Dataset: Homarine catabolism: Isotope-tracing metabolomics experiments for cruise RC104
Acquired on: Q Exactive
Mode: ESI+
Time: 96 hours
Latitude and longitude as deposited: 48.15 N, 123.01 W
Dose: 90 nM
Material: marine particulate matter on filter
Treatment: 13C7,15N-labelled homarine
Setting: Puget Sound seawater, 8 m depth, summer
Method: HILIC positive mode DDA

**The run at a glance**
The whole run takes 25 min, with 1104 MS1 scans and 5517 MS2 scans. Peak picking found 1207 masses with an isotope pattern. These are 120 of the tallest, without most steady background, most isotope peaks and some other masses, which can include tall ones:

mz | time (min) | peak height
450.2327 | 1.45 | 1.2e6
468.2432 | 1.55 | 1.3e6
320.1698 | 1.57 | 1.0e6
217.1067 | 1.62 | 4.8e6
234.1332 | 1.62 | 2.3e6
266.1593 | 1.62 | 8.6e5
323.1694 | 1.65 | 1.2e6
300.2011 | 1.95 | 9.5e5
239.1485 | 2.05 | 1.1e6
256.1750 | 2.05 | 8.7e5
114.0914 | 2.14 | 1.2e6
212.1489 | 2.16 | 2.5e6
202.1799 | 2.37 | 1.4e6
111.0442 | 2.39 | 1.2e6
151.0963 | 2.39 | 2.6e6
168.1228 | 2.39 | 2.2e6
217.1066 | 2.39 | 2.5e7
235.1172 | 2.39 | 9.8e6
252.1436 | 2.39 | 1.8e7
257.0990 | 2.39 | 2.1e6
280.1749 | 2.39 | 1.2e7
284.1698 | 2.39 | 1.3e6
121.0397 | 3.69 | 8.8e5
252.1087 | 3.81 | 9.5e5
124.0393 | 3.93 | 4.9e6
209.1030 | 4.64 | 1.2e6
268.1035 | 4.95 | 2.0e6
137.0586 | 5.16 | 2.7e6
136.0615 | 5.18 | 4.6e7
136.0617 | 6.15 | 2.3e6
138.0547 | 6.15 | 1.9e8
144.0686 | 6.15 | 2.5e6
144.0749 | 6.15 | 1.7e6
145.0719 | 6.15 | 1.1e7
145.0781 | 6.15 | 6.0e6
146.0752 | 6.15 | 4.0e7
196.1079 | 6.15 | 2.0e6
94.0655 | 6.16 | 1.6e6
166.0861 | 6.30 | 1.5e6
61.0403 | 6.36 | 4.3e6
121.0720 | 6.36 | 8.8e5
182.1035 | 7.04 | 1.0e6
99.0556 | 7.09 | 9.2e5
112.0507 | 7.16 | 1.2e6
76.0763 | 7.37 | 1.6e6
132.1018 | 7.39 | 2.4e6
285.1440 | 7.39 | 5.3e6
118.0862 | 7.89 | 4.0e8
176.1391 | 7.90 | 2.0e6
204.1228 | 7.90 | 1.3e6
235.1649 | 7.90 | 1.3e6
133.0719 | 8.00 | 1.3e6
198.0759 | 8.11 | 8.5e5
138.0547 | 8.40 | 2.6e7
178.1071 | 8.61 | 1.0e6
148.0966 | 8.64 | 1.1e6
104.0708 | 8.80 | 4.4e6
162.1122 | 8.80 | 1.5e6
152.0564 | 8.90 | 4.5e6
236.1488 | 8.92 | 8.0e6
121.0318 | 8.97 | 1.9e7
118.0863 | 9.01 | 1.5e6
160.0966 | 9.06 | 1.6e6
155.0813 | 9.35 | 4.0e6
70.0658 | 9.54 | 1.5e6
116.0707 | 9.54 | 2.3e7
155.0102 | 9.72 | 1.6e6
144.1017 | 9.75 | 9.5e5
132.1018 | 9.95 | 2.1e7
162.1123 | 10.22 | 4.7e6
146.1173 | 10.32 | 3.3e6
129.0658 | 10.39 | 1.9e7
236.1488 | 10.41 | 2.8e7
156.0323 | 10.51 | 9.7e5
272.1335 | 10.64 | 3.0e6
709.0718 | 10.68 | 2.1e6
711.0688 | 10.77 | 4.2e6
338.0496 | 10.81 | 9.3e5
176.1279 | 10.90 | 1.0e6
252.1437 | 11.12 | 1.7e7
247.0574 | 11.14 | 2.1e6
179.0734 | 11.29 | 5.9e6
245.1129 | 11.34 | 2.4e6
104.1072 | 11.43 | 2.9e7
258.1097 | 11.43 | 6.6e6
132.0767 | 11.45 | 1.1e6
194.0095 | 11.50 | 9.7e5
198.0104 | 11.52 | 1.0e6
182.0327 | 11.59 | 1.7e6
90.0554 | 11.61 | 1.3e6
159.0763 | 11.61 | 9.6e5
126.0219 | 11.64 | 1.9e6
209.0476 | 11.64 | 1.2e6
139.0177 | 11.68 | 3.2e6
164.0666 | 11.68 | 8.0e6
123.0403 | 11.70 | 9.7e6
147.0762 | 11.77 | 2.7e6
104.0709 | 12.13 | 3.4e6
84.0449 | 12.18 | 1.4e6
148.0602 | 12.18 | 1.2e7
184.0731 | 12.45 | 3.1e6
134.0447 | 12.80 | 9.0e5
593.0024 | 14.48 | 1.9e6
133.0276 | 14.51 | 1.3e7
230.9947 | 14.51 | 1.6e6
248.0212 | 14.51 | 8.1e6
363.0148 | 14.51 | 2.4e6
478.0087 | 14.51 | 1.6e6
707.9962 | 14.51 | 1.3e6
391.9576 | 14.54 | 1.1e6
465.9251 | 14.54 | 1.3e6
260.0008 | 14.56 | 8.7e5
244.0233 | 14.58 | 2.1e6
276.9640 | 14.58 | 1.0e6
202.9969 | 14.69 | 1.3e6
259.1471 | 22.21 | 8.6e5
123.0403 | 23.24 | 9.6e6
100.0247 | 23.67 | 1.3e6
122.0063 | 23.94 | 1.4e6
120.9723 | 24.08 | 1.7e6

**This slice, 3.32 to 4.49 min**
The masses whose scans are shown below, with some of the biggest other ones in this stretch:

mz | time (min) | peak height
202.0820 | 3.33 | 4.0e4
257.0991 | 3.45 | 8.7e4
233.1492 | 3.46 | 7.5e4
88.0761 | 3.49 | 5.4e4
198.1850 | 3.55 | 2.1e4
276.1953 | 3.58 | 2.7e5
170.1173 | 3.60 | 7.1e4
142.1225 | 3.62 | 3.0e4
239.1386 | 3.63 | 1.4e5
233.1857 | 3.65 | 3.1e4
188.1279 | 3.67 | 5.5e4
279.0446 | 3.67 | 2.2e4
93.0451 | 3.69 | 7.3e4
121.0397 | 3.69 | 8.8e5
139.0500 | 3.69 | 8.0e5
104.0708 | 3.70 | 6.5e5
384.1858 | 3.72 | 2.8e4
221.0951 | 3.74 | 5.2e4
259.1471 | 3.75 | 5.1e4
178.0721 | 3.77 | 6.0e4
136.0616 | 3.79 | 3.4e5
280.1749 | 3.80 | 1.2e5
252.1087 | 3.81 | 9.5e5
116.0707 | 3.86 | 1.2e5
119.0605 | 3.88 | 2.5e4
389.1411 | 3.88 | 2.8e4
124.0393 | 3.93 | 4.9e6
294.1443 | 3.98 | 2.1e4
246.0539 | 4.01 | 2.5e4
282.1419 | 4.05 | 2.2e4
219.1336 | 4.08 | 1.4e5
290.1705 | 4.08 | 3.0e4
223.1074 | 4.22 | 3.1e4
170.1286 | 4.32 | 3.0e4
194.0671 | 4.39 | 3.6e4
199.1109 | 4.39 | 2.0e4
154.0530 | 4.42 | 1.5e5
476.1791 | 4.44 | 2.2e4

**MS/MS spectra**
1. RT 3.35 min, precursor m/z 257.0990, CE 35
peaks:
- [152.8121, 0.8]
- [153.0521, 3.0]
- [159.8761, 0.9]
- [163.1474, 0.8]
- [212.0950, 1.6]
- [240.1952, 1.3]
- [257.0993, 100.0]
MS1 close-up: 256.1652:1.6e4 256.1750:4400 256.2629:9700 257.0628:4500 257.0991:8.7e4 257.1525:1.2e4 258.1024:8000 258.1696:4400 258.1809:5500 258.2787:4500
Composition C10H18NaO6+; not identified further. This ion alone may not settle the call.

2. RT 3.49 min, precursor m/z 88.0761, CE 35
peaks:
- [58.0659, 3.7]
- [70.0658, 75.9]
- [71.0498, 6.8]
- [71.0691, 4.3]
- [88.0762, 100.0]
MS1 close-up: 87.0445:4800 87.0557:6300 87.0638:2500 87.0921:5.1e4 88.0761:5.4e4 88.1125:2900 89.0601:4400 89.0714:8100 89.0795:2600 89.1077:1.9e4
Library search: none. Formula: undetermined. Mass differences fit H2O to 70.0658. Small ions: 71.0498 C4H7O+, 70.0658 C4H8N+.

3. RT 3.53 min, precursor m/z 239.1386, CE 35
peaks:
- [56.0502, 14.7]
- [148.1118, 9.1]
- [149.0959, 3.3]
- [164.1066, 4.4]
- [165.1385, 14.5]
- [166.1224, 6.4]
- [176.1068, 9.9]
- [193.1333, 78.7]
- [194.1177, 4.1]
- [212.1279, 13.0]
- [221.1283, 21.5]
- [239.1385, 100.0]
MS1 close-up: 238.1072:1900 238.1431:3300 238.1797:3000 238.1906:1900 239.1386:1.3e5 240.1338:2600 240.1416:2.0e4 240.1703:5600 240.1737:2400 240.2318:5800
Composition C12H19N2O3+; not identified further. Estimated probability 0.98.

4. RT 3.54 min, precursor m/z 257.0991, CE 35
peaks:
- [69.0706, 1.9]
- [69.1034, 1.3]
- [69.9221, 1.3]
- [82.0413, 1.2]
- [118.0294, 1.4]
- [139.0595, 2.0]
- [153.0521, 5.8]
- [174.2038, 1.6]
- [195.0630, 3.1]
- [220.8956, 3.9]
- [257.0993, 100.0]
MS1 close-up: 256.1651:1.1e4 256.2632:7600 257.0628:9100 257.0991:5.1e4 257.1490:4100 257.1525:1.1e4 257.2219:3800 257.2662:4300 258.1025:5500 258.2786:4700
Ion C10H18NaO6+, likely [M+Na]+ of C10H18O6; structure open. This ion alone may not settle the call. Estimated probability 0.93.

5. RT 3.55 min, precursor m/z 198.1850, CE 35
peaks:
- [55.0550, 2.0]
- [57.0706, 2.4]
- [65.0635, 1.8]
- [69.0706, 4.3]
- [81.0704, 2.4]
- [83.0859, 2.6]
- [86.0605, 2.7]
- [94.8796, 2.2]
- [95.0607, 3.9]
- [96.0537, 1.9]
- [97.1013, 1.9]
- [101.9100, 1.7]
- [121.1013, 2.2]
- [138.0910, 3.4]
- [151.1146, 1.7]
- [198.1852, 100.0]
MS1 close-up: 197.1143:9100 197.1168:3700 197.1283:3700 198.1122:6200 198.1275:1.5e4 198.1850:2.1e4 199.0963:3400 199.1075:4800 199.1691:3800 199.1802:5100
Peaks explained: 86.0605 C4H8NO+, 69.0706 C5H9+. Composition C12H24NO+; not identified further. Estimated probability 0.99.
Candidates for C12H23NO [M+H]+, with the chance of each: 0.08 Azacyclotridecan-2-one, O=C1CCCCCCCCCCCN1 | 0.07 N-Octyl-2-pyrrolidone, CCCCCCCCN1CCCC1=O | 0.85 not listed

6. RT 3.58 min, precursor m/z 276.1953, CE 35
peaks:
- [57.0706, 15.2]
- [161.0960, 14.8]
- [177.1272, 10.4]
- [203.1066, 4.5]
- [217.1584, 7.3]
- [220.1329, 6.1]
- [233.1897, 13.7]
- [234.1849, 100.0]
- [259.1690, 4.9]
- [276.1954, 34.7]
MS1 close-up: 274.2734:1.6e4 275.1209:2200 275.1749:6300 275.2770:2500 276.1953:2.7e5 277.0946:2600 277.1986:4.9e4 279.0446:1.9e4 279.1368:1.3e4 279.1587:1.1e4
Peaks explained: 234.1849 C15H24NO+, 57.0706 C4H9+. Composition C17H26NO2+; not identified further. Estimated probability 0.93.
Candidates for C17H25NO2 [M+H]+, with the chance of each: 0.10 CC(C)(C)c1cc(C2CC(=O)N2)cc(C(C)(C)C)c1O (in silico) | 0.03 3-(3,5-ditert-butyl-2-hydroxyphenyl)prop-2-enamide, CC(C)(C)c1cc(C=CC(N)=O)c(O)c(C(C)(C)C)c1 | 0.87 not listed

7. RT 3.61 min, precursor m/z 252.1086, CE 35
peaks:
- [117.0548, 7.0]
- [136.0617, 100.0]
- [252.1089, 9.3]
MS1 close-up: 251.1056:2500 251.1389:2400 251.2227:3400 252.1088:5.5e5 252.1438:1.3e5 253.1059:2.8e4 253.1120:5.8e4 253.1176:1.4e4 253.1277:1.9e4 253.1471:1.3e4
[M+H]+ of Deoxyadenosine (C10H13N5O3); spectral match. Nc1ncnc2c1ncn2C1CC(O)C(CO)O1 A positional isomer or stereoisomer could give the same spectrum. Class: Purine nucleosides.

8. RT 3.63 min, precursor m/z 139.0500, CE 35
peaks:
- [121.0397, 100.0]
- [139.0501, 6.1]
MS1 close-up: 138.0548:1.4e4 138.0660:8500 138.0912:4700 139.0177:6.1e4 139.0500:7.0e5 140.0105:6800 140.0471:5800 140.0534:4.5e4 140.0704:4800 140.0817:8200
[M+H]+ of C6H6N2O2, probably Urocanic acid, O=C(O)C=Cc1cnc[nH]1. Estimated probability 0.70.
Candidates for C6H6N2O2 [M+H]+, with the chance of each: 0.70 Urocanic acid, O=C(O)C=Cc1cnc[nH]1 | 0.30 not listed

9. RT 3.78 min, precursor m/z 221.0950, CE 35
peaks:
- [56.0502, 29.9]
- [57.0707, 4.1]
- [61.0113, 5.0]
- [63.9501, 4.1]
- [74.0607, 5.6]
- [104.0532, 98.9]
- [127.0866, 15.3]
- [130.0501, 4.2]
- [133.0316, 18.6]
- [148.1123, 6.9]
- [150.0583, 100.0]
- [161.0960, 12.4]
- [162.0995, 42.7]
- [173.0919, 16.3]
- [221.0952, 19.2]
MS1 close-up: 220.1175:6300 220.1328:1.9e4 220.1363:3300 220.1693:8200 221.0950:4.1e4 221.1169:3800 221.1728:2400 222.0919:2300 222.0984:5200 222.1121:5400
Peaks explained: 150.0583 C5H12NO2S+, 104.0532 C4H10NS+, 56.0502 C3H6N+. Tentatively Alanyl-methionine, CSCCC(NC(=O)C(C)N)C(=O)O or a related isomer (C8H16N2O3S, [M+H]+). Estimated probability 0.55. Likely class: Carboxylic acids and derivatives.

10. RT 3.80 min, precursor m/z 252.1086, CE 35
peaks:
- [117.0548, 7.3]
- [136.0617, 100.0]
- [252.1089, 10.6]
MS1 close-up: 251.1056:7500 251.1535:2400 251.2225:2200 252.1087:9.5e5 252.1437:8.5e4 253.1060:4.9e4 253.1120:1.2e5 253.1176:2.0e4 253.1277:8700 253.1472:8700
[M+H]+ of C10H13N5O3; best candidate, uncertain: Deoxyadenosine, Nc1ncnc2c1ncn2C1CC(O)C(CO)O1. Estimated probability 0.56.
Candidates for C10H13N5O3 [M+H]+, with the chance of each: 0.56 Deoxyadenosine, Nc1ncnc2c1ncn2C1CC(O)C(CO)O1 | 0.05 5'-deoxyadenosine, CC1OC(n2cnc3c(N)ncnc32)C(O)C1O | 0.39 not listed

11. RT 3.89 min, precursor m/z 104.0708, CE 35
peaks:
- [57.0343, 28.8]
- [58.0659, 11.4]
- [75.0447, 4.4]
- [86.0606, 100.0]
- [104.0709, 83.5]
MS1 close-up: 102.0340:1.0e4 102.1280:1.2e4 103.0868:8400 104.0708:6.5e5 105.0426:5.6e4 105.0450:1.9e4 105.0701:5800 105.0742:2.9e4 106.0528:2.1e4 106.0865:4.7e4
Fragment formulas: 86.0606 C4H8NO+, 57.0343 C3H5O+. [M+H]+ of C4H9NO2, probably 3-aminoisobutanoic acid, CC(CN)C(=O)O. Estimated probability 0.80.
Candidates for C4H9NO2 [M+H]+, with the chance of each: 0.80 3-aminoisobutanoic acid, CC(CN)C(=O)O | 0.20 not listed

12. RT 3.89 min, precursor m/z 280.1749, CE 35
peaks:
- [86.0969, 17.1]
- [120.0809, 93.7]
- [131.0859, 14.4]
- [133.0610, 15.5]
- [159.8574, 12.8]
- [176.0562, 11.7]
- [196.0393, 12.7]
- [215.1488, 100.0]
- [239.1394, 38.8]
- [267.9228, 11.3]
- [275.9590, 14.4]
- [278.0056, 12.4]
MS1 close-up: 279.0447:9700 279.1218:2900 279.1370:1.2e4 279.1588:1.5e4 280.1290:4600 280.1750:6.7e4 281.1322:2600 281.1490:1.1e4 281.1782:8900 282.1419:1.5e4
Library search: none. Formula: undetermined. Small ions: 131.0859 C10H11+, 120.0809 C8H10N+, 86.0969 C5H12N+.

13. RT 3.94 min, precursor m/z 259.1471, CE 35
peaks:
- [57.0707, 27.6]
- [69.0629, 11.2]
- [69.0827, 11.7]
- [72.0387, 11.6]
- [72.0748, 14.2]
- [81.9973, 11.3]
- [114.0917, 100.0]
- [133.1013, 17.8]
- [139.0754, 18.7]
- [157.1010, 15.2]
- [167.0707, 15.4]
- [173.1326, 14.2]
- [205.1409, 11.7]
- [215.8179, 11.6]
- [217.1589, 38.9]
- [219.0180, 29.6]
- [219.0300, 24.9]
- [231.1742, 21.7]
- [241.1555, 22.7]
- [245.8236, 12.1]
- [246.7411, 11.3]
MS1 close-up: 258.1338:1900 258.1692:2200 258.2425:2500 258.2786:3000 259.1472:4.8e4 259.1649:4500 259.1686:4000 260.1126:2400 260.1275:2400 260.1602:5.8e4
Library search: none. Formula: undetermined. Small ions: 157.1010 C12H13+, 133.1013 C10H13+, 114.0917 C6H12NO+.

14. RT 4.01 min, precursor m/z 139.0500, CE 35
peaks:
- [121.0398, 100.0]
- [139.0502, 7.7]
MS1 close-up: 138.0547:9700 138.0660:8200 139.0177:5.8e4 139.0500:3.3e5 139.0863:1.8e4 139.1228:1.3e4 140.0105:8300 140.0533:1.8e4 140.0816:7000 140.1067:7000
Ion C6H7N2O2+, likely [M+H]+ of C6H6N2O2; structure open. Estimated probability 0.84.
Candidates for C6H6N2O2 [M+H]+, with the chance of each: 0.34 Urocanic acid, O=C(O)C=Cc1cnc[nH]1 | 0.14 2-aminonicotinic acid, Nc1ncccc1C(=O)O | 0.12 Nicoxamat, O=C(NO)c1cccnc1 | 0.40 not listed

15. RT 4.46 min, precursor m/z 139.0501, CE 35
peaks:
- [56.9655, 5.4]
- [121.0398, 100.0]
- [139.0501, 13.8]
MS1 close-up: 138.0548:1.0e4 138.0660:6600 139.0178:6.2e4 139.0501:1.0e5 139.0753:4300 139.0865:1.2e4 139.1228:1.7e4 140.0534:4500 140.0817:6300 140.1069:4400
Ion C6H7N2O2+, likely [M+H]+ of C6H6N2O2; structure open. Estimated probability 0.98.
Candidates for C6H6N2O2 [M+H]+, with the chance of each: 0.49 Urocanic acid, O=C(O)C=Cc1cnc[nH]1 | 0.08 2-aminonicotinic acid, Nc1ncccc1C(=O)O | 0.43 not listed

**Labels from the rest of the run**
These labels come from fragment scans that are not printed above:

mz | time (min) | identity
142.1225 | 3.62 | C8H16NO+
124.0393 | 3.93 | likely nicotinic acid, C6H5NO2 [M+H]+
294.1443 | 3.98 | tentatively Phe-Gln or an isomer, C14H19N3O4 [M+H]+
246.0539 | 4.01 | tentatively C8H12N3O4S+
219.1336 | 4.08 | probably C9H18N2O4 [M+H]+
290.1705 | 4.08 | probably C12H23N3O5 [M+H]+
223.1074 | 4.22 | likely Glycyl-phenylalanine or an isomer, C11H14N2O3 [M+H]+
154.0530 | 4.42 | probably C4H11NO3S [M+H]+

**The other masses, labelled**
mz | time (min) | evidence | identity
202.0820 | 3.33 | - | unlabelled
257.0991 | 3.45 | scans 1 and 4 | probably C10H18O6 [M+Na]+
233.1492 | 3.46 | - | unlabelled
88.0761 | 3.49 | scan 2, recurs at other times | unlabelled (perhaps background, or a peak's tail)
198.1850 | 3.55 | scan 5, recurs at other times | C12H24NO+ (perhaps background, or a peak's tail)
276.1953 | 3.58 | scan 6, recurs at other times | C17H26NO2+ (perhaps background, or a peak's tail)
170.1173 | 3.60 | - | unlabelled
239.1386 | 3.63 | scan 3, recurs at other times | C12H19N2O3+ (perhaps background, or a peak's tail)
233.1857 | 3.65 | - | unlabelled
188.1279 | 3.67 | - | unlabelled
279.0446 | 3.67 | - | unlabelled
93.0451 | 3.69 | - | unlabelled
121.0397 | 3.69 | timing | probably [M+H-H2O]+ of the molecule that gives 139.0500 (likely Urocanic acid)
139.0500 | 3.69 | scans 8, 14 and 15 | likely Urocanic acid, C6H6N2O2 [M+H]+
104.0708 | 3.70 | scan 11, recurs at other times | likely 3-aminoisobutanoic acid, C4H9NO2 [M+H]+ (perhaps background, or a peak's tail)
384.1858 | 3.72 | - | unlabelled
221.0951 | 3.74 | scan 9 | tentatively Alanyl-methionine or an isomer, C8H16N2O3S [M+H]+
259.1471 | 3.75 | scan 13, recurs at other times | unlabelled (perhaps background, or a peak's tail)
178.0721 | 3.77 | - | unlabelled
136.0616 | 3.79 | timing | probably an in-source fragment of the molecule that gives 252.1087 (putatively Deoxyadenosine)
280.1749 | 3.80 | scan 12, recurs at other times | unlabelled (perhaps background, or a peak's tail)
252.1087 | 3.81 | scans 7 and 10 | putatively Deoxyadenosine, C10H13N5O3 [M+H]+
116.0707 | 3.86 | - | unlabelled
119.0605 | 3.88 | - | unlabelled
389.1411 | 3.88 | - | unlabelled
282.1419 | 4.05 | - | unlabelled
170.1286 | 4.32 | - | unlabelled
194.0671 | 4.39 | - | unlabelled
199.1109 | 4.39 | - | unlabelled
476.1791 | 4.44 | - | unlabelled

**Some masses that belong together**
- At 3.69 min, 2 masses probably come from one molecule, likely Urocanic acid (C6H6N2O2): 139.0500 [M+H]+ and 121.0397 [M+H-H2O]+.
- At 3.81 min, 2 masses probably come from one molecule, putatively Deoxyadenosine (C10H13N5O3): 252.1087 [M+H]+ and 136.0616 fragment.